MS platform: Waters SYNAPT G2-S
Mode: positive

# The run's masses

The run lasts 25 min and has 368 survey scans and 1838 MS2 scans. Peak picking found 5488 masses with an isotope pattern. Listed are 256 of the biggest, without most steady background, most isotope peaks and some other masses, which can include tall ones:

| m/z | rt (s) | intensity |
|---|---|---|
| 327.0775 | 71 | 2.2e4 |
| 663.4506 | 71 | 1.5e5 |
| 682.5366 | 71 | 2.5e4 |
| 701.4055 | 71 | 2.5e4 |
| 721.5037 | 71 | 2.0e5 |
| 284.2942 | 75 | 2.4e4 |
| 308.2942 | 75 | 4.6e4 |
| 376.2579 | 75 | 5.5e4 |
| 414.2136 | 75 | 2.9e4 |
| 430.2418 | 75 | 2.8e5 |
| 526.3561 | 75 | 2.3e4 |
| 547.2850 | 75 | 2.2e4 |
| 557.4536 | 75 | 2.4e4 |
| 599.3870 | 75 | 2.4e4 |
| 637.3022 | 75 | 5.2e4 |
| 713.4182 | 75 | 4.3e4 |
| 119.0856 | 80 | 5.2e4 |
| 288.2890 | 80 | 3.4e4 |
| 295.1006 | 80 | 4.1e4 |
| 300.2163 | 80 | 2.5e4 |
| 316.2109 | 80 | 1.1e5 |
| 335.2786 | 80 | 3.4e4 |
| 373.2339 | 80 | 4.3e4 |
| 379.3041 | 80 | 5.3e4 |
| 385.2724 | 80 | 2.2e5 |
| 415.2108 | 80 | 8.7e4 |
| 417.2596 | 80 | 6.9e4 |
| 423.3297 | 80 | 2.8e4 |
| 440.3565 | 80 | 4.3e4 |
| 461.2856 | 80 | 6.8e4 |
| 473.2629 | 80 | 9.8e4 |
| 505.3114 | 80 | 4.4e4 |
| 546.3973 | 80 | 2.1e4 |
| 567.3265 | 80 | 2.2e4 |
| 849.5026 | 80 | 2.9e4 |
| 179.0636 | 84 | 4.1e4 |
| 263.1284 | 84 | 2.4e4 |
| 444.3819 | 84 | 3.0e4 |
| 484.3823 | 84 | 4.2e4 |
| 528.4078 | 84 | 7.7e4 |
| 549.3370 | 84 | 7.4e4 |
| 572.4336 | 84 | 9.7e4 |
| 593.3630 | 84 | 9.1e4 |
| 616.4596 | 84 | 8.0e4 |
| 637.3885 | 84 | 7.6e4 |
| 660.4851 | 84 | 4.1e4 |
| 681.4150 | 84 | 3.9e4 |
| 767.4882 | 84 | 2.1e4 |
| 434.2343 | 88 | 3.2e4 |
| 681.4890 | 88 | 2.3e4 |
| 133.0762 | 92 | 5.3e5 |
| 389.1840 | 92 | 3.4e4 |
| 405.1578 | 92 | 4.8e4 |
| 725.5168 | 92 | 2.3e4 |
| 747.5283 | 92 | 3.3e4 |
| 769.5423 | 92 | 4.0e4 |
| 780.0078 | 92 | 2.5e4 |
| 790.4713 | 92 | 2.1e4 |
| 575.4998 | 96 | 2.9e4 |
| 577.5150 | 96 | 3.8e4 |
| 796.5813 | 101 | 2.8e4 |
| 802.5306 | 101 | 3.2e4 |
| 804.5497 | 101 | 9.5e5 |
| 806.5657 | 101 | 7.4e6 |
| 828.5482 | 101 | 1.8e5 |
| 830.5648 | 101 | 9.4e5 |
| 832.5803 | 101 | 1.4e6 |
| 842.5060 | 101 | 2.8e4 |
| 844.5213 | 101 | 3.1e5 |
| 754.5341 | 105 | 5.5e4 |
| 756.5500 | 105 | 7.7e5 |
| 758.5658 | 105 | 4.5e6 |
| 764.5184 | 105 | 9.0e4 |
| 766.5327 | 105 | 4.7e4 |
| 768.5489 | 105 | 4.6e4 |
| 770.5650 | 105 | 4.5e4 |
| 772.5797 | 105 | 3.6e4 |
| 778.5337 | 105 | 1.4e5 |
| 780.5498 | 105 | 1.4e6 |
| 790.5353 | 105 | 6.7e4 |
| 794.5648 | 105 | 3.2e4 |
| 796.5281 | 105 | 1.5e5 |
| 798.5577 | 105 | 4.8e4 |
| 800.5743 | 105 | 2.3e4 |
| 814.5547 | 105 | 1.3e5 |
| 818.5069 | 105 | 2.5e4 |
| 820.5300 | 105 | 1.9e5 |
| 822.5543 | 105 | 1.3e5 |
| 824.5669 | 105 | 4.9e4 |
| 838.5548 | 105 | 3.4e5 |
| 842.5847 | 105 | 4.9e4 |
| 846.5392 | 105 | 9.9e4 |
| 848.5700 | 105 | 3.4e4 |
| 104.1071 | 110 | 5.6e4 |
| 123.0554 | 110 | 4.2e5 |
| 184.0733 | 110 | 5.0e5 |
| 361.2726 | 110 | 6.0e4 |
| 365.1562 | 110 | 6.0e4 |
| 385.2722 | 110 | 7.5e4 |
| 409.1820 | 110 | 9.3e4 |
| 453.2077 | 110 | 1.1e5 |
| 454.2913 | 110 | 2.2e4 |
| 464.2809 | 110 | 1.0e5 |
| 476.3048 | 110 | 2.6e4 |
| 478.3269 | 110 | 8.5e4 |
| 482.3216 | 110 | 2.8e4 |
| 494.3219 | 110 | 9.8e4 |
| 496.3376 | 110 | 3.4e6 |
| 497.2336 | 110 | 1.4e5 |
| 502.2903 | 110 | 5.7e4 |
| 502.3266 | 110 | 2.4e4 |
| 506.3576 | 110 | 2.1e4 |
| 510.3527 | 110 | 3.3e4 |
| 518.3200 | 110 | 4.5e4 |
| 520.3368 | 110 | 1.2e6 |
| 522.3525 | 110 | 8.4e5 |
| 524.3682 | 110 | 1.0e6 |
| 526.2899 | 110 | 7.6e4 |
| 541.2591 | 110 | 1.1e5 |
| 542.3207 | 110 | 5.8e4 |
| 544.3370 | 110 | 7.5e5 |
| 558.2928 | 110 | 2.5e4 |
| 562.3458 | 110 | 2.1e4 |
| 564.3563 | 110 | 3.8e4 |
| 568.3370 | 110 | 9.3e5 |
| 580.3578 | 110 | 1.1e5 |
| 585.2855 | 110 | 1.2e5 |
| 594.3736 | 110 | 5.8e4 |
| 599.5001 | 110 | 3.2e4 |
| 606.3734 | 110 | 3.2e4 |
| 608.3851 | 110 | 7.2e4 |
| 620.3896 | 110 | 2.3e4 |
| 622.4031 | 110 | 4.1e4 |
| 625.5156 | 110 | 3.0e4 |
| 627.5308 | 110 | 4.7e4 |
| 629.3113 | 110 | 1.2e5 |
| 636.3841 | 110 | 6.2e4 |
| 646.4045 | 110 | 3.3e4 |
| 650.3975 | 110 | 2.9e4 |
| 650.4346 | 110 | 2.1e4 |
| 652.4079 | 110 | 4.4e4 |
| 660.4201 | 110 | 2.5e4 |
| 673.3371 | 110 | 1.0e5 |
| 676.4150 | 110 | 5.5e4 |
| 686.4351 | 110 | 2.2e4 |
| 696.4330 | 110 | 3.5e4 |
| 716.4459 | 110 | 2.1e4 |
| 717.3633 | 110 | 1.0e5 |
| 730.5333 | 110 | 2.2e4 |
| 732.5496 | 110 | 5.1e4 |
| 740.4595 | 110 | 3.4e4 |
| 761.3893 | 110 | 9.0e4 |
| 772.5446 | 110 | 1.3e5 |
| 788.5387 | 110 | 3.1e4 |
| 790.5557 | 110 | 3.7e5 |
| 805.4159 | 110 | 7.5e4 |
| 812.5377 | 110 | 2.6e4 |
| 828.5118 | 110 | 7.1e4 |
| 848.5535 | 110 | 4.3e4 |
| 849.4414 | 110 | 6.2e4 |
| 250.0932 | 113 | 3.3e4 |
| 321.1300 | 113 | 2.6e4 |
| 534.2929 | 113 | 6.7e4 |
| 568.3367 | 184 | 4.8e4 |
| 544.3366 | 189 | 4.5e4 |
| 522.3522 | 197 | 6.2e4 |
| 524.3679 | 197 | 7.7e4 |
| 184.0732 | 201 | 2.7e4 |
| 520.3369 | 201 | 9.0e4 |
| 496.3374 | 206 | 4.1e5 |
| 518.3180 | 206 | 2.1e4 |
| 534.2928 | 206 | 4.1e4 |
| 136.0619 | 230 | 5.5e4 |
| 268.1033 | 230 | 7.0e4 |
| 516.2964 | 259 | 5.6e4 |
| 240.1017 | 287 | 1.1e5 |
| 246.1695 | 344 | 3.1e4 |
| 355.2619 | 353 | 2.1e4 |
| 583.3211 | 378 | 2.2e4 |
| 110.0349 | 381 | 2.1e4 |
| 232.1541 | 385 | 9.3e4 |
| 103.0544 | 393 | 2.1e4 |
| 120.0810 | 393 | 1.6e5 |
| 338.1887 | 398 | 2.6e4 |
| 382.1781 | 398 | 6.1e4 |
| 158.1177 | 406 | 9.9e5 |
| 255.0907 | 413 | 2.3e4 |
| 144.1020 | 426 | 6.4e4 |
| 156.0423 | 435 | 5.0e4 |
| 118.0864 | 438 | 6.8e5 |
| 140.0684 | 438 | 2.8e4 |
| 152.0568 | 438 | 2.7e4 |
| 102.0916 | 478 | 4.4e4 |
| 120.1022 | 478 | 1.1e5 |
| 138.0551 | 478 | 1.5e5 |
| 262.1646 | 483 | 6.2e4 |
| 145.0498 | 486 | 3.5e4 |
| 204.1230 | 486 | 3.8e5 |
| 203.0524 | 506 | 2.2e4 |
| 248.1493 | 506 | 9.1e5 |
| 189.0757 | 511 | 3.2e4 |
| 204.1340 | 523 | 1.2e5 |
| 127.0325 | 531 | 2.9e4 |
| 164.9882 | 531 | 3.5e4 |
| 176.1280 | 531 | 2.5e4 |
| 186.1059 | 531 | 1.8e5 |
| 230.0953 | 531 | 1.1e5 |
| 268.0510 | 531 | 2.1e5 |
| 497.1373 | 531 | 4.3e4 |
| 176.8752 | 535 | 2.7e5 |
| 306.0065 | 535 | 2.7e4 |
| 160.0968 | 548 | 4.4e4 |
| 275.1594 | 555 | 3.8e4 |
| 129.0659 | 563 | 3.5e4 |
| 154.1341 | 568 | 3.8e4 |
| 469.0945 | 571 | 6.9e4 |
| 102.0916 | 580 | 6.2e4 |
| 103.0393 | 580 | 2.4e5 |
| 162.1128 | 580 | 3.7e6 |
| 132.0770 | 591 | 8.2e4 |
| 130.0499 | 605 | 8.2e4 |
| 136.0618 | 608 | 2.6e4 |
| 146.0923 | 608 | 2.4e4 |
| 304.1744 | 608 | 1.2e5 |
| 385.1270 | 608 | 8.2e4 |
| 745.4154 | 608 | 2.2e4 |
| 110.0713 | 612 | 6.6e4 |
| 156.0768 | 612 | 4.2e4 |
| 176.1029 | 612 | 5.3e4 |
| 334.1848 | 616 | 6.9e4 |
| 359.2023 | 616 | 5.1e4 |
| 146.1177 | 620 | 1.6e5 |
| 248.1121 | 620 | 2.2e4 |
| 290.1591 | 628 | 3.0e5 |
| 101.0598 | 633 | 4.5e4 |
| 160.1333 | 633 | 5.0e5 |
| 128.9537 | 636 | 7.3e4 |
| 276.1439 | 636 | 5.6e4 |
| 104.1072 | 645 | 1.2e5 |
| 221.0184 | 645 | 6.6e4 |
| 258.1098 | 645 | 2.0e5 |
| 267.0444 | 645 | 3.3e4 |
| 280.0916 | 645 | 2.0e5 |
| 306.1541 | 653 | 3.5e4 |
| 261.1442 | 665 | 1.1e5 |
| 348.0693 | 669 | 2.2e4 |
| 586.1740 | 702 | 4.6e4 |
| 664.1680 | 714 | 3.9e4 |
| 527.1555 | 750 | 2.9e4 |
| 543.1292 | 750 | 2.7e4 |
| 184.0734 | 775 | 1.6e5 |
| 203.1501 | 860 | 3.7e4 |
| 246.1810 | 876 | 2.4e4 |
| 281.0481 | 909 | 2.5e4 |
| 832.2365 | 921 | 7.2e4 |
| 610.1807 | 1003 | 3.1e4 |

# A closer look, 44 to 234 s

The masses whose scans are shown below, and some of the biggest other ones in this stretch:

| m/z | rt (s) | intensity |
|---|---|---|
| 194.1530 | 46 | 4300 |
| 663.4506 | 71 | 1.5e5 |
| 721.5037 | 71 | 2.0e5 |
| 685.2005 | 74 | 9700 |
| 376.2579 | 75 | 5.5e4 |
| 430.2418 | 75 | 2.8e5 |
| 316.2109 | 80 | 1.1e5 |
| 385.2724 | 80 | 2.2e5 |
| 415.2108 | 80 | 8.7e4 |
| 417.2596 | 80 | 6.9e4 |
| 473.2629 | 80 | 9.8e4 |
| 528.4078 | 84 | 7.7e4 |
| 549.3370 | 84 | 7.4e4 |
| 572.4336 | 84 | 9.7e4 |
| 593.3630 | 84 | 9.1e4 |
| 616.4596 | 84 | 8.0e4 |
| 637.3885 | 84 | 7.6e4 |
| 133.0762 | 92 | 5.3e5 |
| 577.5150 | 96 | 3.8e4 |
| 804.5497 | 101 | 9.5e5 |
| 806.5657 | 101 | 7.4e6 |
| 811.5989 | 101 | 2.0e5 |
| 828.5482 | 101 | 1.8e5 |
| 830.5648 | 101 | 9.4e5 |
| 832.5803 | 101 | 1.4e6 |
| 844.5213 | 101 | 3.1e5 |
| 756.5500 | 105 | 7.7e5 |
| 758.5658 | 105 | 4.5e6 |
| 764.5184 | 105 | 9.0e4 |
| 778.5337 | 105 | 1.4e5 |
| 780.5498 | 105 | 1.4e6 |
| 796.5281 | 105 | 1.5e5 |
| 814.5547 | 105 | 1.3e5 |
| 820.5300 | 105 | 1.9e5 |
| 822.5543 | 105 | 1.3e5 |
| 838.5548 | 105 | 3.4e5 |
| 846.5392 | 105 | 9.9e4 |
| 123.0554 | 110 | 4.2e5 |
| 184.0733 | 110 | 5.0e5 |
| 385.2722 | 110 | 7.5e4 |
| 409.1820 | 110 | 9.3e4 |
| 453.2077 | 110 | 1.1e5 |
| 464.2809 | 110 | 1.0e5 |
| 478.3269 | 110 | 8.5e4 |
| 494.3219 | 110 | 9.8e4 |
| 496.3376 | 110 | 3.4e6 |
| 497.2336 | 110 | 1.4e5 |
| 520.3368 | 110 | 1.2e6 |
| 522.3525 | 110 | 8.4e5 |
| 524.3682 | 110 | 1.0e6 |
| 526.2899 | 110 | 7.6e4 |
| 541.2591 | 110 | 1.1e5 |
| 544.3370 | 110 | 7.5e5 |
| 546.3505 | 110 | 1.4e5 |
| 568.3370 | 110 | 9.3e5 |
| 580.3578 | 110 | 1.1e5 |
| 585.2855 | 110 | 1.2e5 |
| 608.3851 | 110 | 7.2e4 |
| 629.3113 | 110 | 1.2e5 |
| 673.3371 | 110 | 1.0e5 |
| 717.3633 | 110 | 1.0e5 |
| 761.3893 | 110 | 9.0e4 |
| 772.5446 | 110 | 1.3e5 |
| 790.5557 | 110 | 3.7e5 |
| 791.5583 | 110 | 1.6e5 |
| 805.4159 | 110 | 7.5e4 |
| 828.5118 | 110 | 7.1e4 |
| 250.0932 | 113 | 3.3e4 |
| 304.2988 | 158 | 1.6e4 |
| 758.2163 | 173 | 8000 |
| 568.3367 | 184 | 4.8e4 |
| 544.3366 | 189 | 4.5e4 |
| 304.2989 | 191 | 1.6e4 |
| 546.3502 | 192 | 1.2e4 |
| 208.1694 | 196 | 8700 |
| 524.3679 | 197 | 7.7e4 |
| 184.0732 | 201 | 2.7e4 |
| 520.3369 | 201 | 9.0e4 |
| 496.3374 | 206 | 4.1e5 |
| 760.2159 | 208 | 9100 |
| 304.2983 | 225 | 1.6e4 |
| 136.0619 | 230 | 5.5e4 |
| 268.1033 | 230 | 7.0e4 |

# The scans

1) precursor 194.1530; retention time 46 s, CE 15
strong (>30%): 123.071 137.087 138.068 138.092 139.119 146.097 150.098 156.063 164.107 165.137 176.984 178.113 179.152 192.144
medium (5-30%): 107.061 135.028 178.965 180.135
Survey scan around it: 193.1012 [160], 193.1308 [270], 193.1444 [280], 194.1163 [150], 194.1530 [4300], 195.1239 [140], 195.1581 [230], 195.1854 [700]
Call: Ion formula probably C12H20NO+. Some main peaks are unassigned, so the spectrum may be mixed.

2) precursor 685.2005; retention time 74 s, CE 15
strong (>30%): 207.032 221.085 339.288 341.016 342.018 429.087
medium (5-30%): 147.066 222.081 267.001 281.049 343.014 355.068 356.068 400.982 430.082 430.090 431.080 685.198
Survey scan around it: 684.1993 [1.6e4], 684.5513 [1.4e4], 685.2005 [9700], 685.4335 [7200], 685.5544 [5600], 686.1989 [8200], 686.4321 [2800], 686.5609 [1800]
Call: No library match. Formula: undetermined. The spectrum may be mixed.

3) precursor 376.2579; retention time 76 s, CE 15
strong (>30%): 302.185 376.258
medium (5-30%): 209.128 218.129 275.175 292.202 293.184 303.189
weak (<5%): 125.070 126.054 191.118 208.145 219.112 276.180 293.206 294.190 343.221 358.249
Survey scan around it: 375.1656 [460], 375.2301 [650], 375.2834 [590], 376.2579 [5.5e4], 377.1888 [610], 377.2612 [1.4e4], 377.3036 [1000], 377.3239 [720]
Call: C21H34N3O3+; most likely C21H33N3O3 as [M+H]+. No structure assigned. (p = 0.92). Likely class: Benzene and substituted derivatives.
Annotated peaks:
- 126.054: C6H8NO2+
- 191.118: C11H15N2O+
- 208.145: C11H18N3O+
- 209.128: C11H17N2O2+
- 218.129: C12H16N3O+
- 219.112: C12H15N2O2+
- 275.175: C16H23N2O2+
- 292.202: C16H26N3O2+
- 302.185: C17H24N3O2+
- 358.249: C21H32N3O2+
- 376.258: C21H34N3O3+ (precursor)
Ranked candidates for C21H33N3O3 [M+H]+:
- CC(C)(C)C(=O)Nc1cc(NC(=O)C(C)(C)C)cc(NC(=O)C(C)(C)C)c1 61%
- none of these 39%

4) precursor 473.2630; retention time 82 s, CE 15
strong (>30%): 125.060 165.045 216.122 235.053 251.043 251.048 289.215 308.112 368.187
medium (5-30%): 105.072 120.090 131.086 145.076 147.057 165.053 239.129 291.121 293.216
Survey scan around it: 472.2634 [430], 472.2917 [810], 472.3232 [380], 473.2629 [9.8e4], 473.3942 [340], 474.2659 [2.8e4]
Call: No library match. Formula: undetermined. Fragments with one fitting formula: 145.076 C9H9N2+, 131.086 C10H11+.

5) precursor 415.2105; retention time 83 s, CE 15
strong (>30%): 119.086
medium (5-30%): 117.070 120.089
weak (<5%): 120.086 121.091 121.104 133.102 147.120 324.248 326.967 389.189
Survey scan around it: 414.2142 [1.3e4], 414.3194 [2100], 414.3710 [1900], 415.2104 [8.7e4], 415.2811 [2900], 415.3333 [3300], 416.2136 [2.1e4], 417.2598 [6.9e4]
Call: Ion formula probably C24H31O6+. (p = 0.58).
Annotated peaks:
- 117.070: C9H9+
- 119.086: C9H11+

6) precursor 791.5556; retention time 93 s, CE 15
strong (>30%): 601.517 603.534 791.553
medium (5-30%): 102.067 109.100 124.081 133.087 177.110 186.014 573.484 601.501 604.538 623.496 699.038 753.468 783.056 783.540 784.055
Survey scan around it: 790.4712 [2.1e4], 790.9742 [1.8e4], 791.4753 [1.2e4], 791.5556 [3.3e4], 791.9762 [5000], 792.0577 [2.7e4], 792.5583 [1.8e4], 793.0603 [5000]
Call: Ion formula probably C44H81NaO8P+. This ion alone may not settle the call. (p = 0.71) The spectrum may be mixed.

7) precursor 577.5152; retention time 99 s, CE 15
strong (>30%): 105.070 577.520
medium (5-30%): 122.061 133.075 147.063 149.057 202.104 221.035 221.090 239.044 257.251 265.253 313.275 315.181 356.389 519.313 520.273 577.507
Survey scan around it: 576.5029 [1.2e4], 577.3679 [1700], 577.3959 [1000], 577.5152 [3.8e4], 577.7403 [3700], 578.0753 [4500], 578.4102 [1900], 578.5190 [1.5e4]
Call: The ion is C37H69O4+. A better scan would help confirm this.

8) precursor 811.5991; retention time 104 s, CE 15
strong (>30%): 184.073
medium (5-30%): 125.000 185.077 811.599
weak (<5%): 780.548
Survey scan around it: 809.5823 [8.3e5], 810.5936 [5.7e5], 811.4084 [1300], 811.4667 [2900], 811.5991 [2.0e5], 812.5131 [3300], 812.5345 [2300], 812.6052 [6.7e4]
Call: Lipid PC 38:4 (C46H84NO8P, [M+H]+); chains and positions are not fixed. The selected precursor is its M+1 isotope peak. (p = 0.90)

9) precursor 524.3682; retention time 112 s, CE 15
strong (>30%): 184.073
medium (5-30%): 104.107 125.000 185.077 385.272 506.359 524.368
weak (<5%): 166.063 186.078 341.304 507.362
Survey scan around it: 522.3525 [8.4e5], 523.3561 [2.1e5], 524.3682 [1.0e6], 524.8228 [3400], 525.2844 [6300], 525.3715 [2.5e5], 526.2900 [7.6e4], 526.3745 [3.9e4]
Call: Lipid: LPC 18:0 (C26H54NO7P, [M+H]+).
Annotated peaks:
- 104.107: C5H14NO+
- 125.000: C2H6O4P+
- 166.063: C5H13NO3P+
- 184.073: C5H15NO4P+
- 385.272: C18H42O6P+
- 506.359: C26H53NO6P+
- 524.368: C26H55NO7P+ (precursor)

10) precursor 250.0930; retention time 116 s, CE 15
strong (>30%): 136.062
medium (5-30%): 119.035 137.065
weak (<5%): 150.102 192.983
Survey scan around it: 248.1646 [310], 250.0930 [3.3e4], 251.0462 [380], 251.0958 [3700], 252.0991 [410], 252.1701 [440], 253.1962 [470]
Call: Level 4: C10H11N5O3 | [M+H]+.
Annotated peaks:
- 119.035: C5H3N4+
- 136.062: C5H6N5+

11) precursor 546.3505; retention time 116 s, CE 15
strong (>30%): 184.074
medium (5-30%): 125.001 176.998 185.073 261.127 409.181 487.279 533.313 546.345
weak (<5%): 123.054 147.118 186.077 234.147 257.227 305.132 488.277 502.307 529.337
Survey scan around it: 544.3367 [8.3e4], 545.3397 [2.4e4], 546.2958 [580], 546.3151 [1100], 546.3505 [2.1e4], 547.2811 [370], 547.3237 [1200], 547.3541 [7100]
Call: Appears at about the same time as scan 9, and the two masses fit one molecule, C26H54NO7P, as [M+H]+ there and [M+Na]+ here. Without that clue: A weak lead: LPC 20:3, C28H52NO7P, [M+H]+. A better scan would help confirm this. (p = 0.68).
Annotated peaks:
- 125.001: C2H6O4P+
- 147.118: C11H15+
- 184.074: C5H15NO4P+

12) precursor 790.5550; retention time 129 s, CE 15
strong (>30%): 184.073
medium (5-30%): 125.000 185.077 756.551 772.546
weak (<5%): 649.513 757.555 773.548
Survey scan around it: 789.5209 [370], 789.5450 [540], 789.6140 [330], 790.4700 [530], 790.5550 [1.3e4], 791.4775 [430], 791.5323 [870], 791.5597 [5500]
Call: C42H81NO10P+; most likely C42H80NO10P as [M+H]+. No structure assigned. (p = 0.91). Likely class: Glycerophospholipids.
Annotated peaks:
- 125.000: C2H6O4P+
- 184.073: C5H15NO4P+
- 772.546: C42H79NO9P+

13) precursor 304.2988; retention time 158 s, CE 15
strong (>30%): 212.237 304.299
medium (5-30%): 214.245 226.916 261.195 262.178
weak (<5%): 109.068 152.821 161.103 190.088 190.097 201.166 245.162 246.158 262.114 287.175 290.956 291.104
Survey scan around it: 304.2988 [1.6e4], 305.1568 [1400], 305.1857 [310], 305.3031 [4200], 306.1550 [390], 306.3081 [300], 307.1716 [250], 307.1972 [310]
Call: [M]+ of C21H38N; a weak lead is Benzododecinium, CCCCCCCCCCCC[N+](C)(C)Cc1ccccc1 or something close to it. (p = 0.57). Likely class: Benzene and substituted derivatives.
Annotated peaks:
- 212.237: C14H30N+
- 304.299: C21H38N+ (precursor)

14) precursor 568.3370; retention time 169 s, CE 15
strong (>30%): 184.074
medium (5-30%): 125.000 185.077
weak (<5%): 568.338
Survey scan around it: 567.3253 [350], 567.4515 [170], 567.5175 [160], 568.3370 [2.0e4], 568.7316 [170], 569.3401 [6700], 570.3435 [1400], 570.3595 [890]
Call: Likely the lipid LPC 22:6 (C30H50NO7P, [M+H]+). (p = 0.83).
Annotated peaks:
- 125.000: C2H6O4P+
- 184.074: C5H15NO4P+
- 568.338: C30H51NO7P+ (precursor)

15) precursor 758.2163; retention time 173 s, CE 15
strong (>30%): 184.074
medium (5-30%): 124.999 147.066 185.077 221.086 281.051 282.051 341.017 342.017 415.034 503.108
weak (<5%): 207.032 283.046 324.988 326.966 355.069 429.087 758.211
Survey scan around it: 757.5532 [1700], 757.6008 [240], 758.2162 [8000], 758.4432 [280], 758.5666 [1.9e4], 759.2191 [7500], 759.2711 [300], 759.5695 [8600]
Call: Reads as siloxane background ion. (p = 0.95) The spectrum may be mixed.

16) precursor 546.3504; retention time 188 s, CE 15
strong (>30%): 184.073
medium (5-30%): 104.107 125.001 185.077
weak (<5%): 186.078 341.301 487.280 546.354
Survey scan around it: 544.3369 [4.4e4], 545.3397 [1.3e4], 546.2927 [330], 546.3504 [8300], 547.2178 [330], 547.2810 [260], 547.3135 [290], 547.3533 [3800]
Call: C28H53NO7P+; most likely C28H52NO7P as [M+H]+. No structure assigned. (p = 0.96). Likely class: Glycerophospholipids.
Annotated peaks:
- 104.107: C5H14NO+
- 125.001: C2H6O4P+
- 184.073: C5H15NO4P+
- 487.280: C25H44O7P+
- 546.354: C28H53NO7P+ (precursor)

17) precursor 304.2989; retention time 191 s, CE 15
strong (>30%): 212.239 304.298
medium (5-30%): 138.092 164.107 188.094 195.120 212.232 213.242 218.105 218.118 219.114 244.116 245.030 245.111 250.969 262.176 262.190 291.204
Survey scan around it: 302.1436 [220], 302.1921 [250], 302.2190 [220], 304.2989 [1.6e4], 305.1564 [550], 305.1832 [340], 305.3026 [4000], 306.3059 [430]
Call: Ion formula probably C21H38N+.

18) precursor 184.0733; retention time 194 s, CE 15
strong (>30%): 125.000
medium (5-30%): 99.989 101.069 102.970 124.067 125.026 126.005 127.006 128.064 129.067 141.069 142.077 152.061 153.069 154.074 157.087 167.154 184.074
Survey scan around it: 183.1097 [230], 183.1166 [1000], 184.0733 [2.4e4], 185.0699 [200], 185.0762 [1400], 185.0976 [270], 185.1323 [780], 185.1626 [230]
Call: Ion formula probably C5H15NO4P+. A better scan would help confirm this. (p = 0.74).
Annotated peaks:
- 125.000: C2H6O4P+
- 184.074: C5H15NO4P+ (precursor)
Ranked candidates for C5H14NO4P [M+H]+:
- Phosphocholine, C[N+](C)(C)CCOP(=O)([O-])O 18%
- none of these 82%

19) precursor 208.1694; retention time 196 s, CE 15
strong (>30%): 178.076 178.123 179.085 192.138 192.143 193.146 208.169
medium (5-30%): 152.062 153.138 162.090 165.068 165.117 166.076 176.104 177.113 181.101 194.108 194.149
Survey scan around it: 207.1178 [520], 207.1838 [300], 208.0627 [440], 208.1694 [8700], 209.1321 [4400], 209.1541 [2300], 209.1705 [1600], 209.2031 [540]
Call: Ion formula probably C13H22NO+.

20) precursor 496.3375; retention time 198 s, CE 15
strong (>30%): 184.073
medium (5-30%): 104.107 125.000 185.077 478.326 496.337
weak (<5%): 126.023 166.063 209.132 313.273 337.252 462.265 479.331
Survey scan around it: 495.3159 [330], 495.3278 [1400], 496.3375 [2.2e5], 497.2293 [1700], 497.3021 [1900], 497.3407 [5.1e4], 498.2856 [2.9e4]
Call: [M+H]+ of LPC 16:0, C24H50NO7P (rule-based lipid annotation).
Annotated peaks:
- 104.107: C5H14NO+
- 125.000: C2H6O4P+
- 166.063: C5H13NO3P+
- 184.073: C5H15NO4P+
- 496.337: C24H51NO7P+ (precursor)

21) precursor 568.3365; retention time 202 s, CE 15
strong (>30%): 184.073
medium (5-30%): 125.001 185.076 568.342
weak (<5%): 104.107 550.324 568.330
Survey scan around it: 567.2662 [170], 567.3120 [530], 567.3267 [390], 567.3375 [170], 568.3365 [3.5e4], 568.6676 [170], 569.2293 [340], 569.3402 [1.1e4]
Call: lysophosphatidylcholine; LPC 22:6; C30H50NO7P; [M+H]+. Double-bond position and branching are not determined.
Annotated peaks:
- 104.107: C5H14NO+
- 125.001: C2H6O4P+
- 184.073: C5H15NO4P+
- 568.342: C30H51NO7P+ (precursor)

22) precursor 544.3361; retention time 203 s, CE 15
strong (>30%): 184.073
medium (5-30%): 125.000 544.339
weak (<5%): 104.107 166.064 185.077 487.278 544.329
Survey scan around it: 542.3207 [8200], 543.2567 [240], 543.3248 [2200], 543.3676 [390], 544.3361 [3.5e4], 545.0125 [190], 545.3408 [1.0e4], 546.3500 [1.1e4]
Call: Lipid LPC 20:4 (C28H50NO7P, [M+H]+); chains and positions are not fixed. (p = 0.90).
Annotated peaks:
- 104.107: C5H14NO+
- 125.000: C2H6O4P+
- 184.073: C5H15NO4P+
- 544.339: C28H51NO7P+ (precursor)

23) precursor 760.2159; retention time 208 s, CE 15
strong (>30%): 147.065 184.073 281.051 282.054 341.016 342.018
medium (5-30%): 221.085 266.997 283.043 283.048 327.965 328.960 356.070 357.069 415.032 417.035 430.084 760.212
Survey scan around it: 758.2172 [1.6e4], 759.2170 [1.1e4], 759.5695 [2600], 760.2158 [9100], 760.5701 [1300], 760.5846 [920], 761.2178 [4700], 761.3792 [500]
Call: Reads as siloxane background ion. A better scan would help confirm this. (p = 0.93)

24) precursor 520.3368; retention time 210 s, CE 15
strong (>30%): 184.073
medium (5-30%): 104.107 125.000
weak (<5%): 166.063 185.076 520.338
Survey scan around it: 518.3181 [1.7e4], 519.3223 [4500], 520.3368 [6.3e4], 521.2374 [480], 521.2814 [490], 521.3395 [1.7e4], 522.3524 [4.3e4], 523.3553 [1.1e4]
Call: [M+H]+ of LPC 18:2, C26H50NO7P (rule-based lipid annotation). The chain is known only by its carbons and double bonds.
Annotated peaks:
- 104.107: C5H14NO+
- 125.000: C2H6O4P+
- 184.073: C5H15NO4P+
- 520.338: C26H51NO7P+ (precursor)

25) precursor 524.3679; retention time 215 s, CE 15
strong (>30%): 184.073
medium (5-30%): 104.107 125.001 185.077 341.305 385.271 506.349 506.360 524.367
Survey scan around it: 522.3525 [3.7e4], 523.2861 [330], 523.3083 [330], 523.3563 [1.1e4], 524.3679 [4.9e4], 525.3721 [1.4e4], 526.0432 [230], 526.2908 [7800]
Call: [M+H]+ of LPC 18:0, C26H54NO7P (rule-based lipid annotation).
Annotated peaks:
- 104.107: C5H14NO+
- 125.001: C2H6O4P+
- 184.073: C5H15NO4P+
- 341.305: C21H41O3+
- 385.271: C18H42O6P+
- 506.360: C26H53NO6P+
- 524.367: C26H55NO7P+ (precursor)

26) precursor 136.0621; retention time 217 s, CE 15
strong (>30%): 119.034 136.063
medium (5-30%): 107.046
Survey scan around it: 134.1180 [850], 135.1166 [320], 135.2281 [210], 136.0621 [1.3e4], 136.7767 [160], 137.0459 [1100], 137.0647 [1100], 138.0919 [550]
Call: The ion is C5H6N5+. A better scan would help confirm this.

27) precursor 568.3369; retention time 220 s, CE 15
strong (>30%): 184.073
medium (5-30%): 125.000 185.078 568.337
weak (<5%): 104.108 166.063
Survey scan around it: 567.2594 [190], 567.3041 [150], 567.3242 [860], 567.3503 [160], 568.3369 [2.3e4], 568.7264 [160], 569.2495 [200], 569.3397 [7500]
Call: [M+H]+ of LPC 22:6, C30H50NO7P (rule-based lipid annotation).
Annotated peaks:
- 104.108: C5H14NO+
- 125.000: C2H6O4P+
- 184.073: C5H15NO4P+
- 568.337: C30H51NO7P+ (precursor)

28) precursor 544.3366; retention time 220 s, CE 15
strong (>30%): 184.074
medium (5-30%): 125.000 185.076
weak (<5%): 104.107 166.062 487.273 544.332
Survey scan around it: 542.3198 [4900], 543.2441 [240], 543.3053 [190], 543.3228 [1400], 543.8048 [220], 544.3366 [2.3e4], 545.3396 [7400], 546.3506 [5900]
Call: Lipid LPC 20:4 (C28H50NO7P, [M+H]+); chains and positions are not fixed. (p = 0.90).
Annotated peaks:
- 125.000: C2H6O4P+
- 184.074: C5H15NO4P+

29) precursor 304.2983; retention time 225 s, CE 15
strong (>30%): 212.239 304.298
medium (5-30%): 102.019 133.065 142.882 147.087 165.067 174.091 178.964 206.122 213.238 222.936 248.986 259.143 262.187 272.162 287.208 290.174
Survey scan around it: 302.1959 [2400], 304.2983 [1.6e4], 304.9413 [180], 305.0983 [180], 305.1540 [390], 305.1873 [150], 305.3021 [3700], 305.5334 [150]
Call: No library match. Ranked ion formulas (unconfirmed): C21H38N+ 0.12. Fragments with one fitting formula: 102.019 C3H4NO3+.

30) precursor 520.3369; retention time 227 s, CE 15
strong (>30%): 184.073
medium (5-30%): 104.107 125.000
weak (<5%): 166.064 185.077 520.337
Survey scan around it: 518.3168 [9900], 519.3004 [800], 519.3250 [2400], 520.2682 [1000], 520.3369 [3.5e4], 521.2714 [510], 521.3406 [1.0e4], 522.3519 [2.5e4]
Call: Lipid: LPC 18:2 (C26H50NO7P, [M+H]+).
Annotated peaks:
- 104.107: C5H14NO+
- 125.000: C2H6O4P+
- 184.073: C5H15NO4P+
- 520.337: C26H51NO7P+ (precursor)

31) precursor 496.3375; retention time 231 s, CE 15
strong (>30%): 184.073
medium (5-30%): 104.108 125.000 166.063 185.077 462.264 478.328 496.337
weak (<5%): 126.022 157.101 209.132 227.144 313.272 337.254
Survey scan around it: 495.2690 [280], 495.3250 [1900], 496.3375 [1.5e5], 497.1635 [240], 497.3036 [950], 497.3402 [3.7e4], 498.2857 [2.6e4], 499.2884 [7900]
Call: Fragments are those of a lysophosphatidylcholine. Mass fits LPC 16:0, C24H50NO7P, as [M+H]+.
Annotated peaks:
- 104.108: C5H14NO+
- 125.000: C2H6O4P+
- 166.063: C5H13NO3P+
- 184.073: C5H15NO4P+
- 478.328: C24H49NO6P+
- 496.337: C24H51NO7P+ (precursor)

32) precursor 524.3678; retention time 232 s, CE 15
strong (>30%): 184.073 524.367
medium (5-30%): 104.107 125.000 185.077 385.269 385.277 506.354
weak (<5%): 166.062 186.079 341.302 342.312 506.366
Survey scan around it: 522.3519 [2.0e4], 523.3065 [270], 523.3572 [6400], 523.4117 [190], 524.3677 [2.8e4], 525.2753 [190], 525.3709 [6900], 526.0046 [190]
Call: Fragments are those of a lysophosphatidylcholine. Mass fits LPC 18:0, C26H54NO7P, as [M+H]+.
Annotated peaks:
- 104.107: C5H14NO+
- 125.000: C2H6O4P+
- 184.073: C5H15NO4P+
- 524.367: C26H55NO7P+ (precursor)

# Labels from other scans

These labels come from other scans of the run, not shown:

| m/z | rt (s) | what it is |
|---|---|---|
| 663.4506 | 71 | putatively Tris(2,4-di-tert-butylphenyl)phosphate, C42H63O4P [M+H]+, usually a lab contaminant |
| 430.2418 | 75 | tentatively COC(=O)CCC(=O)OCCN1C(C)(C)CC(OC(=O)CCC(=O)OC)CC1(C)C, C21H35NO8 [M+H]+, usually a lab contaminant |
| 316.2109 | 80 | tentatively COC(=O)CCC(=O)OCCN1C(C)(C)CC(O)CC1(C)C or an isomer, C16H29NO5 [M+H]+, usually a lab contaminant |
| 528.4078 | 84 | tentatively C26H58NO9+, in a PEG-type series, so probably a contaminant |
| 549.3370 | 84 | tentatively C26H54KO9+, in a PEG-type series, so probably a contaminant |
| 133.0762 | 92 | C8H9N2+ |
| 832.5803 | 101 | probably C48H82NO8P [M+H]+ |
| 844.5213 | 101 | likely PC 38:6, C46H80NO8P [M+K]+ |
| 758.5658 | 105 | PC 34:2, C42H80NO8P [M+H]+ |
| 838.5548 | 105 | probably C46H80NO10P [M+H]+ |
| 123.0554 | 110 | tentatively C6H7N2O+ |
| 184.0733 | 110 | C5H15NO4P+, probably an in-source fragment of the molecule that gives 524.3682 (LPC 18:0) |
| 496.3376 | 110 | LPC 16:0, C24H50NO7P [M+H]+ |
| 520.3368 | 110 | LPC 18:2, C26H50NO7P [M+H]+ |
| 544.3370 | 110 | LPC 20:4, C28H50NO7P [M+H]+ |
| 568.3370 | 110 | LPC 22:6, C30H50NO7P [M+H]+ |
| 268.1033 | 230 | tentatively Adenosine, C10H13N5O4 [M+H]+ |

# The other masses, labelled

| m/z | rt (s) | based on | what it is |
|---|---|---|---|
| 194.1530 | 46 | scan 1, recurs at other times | tentatively C12H20NO+ (the spectrum may be mixed) (perhaps background, or a peak's tail) |
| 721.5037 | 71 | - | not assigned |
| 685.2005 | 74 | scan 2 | not assigned |
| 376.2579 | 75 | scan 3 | probably C21H33N3O3 [M+H]+ |
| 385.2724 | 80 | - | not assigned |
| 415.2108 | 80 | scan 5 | tentatively C24H31O6+ |
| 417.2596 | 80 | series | likely a PEG-type polymer or detergent, in a series with steps of C2H4O |
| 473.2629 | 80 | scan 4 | not assigned |
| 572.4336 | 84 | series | likely a PEG-type polymer or detergent, in a series with steps of C2H4O |
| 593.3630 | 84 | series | likely a PEG-type polymer or detergent, in a series with steps of C2H4O |
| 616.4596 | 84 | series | likely a PEG-type polymer or detergent, in a series with steps of C2H4O |
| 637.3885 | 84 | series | likely a PEG-type polymer or detergent, in a series with steps of C2H4O |
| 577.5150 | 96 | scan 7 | probably C37H69O4+ |
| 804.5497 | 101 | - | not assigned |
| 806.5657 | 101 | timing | probably [M+H]+ of the molecule that gives 844.5213 (likely PC 38:6) |
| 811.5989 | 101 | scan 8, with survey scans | probably an isotope peak of 810.5936 |
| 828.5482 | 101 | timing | probably [M+Na]+ of the molecule that gives 844.5213 (likely PC 38:6) |
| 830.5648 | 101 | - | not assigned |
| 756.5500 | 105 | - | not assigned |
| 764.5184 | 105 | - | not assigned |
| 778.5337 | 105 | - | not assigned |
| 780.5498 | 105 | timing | probably [M+Na]+ of the molecule that gives 758.5658 (PC 34:2) |
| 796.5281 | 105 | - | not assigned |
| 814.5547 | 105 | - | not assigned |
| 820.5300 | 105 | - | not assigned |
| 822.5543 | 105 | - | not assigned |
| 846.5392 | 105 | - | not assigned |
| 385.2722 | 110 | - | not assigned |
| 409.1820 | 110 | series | likely a PEG-type polymer or detergent, in a series with steps of C2H4O |
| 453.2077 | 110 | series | likely a PEG-type polymer or detergent, in a series with steps of C2H4O |
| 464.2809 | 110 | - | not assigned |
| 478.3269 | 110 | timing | probably [M+H-H2O]+ of the molecule that gives 496.3376 (LPC 16:0) |
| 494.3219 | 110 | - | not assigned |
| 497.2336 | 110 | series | likely a PEG-type polymer or detergent, in a series with steps of C2H4O |
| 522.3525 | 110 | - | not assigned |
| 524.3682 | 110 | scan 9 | LPC 18:0, C26H54NO7P [M+H]+ |
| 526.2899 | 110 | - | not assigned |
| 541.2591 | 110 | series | likely a PEG-type polymer or detergent, in a series with steps of C2H4O |
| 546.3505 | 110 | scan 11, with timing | tentatively LPC 20:3, C28H52NO7P [M+H]+, though it may just be [M+Na]+ of the molecule that gives 524.3682 (LPC 18:0) |
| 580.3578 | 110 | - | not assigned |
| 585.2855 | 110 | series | likely a PEG-type polymer or detergent, in a series with steps of C2H4O |
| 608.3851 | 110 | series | likely a PEG-type polymer or detergent, in a series with steps of C2H4O |
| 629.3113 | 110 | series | likely a PEG-type polymer or detergent, in a series with steps of C2H4O |
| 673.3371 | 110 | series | likely a PEG-type polymer or detergent, in a series with steps of C2H4O |
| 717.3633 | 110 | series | likely a PEG-type polymer or detergent, in a series with steps of C2H4O |
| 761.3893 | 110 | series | likely a PEG-type polymer or detergent, in a series with steps of C2H4O |
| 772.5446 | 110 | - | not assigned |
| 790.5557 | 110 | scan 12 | probably C42H80NO10P [M+H]+ |
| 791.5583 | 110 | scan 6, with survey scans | probably an isotope peak of 790.5557, and not the ion that its scan alone suggests |
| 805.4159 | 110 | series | likely a PEG-type polymer or detergent, in a series with steps of C2H4O |
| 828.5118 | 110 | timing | probably [M+K]+ of the molecule that gives 790.5557 (C42H80NO10P) |
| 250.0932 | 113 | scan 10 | probably C10H11N5O3 [M+H]+ |
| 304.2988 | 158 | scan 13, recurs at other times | tentatively Benzododecinium or an isomer, C21H38N [M]+, usually a lab contaminant (perhaps background, or a peak's tail) |
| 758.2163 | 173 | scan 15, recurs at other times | probably a siloxane background ion (perhaps background, or a peak's tail) |
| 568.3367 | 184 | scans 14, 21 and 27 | likely LPC 22:6, C30H50NO7P [M+H]+ |
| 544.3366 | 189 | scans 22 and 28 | LPC 20:4, C28H50NO7P [M+H]+ |
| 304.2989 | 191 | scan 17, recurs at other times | tentatively C21H38N+ (perhaps background, or a peak's tail) |
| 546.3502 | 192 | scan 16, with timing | probably C28H52NO7P [M+H]+, though it may just be [M+Na]+ of the molecule that gives 524.3679 (LPC 18:0) |
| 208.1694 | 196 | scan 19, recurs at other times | tentatively C13H22NO+ (perhaps background, or a peak's tail) |
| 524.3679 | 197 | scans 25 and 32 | LPC 18:0, C26H54NO7P [M+H]+ |
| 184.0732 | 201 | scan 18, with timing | C5H15NO4P+, probably an in-source fragment of the molecule that gives 496.3374 (LPC 16:0) |
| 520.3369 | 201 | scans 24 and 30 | LPC 18:2, C26H50NO7P [M+H]+ |
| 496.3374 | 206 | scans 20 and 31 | LPC 16:0, C24H50NO7P [M+H]+ |
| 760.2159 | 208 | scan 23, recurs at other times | probably a siloxane background ion (perhaps background, or a peak's tail) |
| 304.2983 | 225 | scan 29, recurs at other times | not assigned (perhaps background, or a peak's tail) |
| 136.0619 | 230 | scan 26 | probably C5H6N5+ |

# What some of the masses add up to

- At 101 s, 3 masses probably come from one molecule, likely PC 38:6 (C46H80NO8P): 844.5213 [M+K]+, 806.5657 [M+H]+ and 828.5482 [M+Na]+.
- At 105 s, 2 masses probably come from one molecule, PC 34:2 (C42H80NO8P): 758.5658 [M+H]+ and 780.5498 [M+Na]+.
- At 110 s, 2 masses probably come from one molecule, LPC 18:0 (C26H54NO7P): 524.3682 [M+H]+ and 184.0733 fragment.
- At 110 s, 2 masses probably come from one molecule, LPC 16:0 (C24H50NO7P): 496.3376 [M+H]+ and 478.3269 [M+H-H2O]+.
- At 110 s, 2 masses probably come from one molecule, C42H80NO10P: 790.5557 [M+H]+ and 828.5118 [M+K]+.
- At 206 s, 2 masses probably come from one molecule, LPC 16:0 (C24H50NO7P): 496.3374 [M+H]+ and 184.0732 fragment.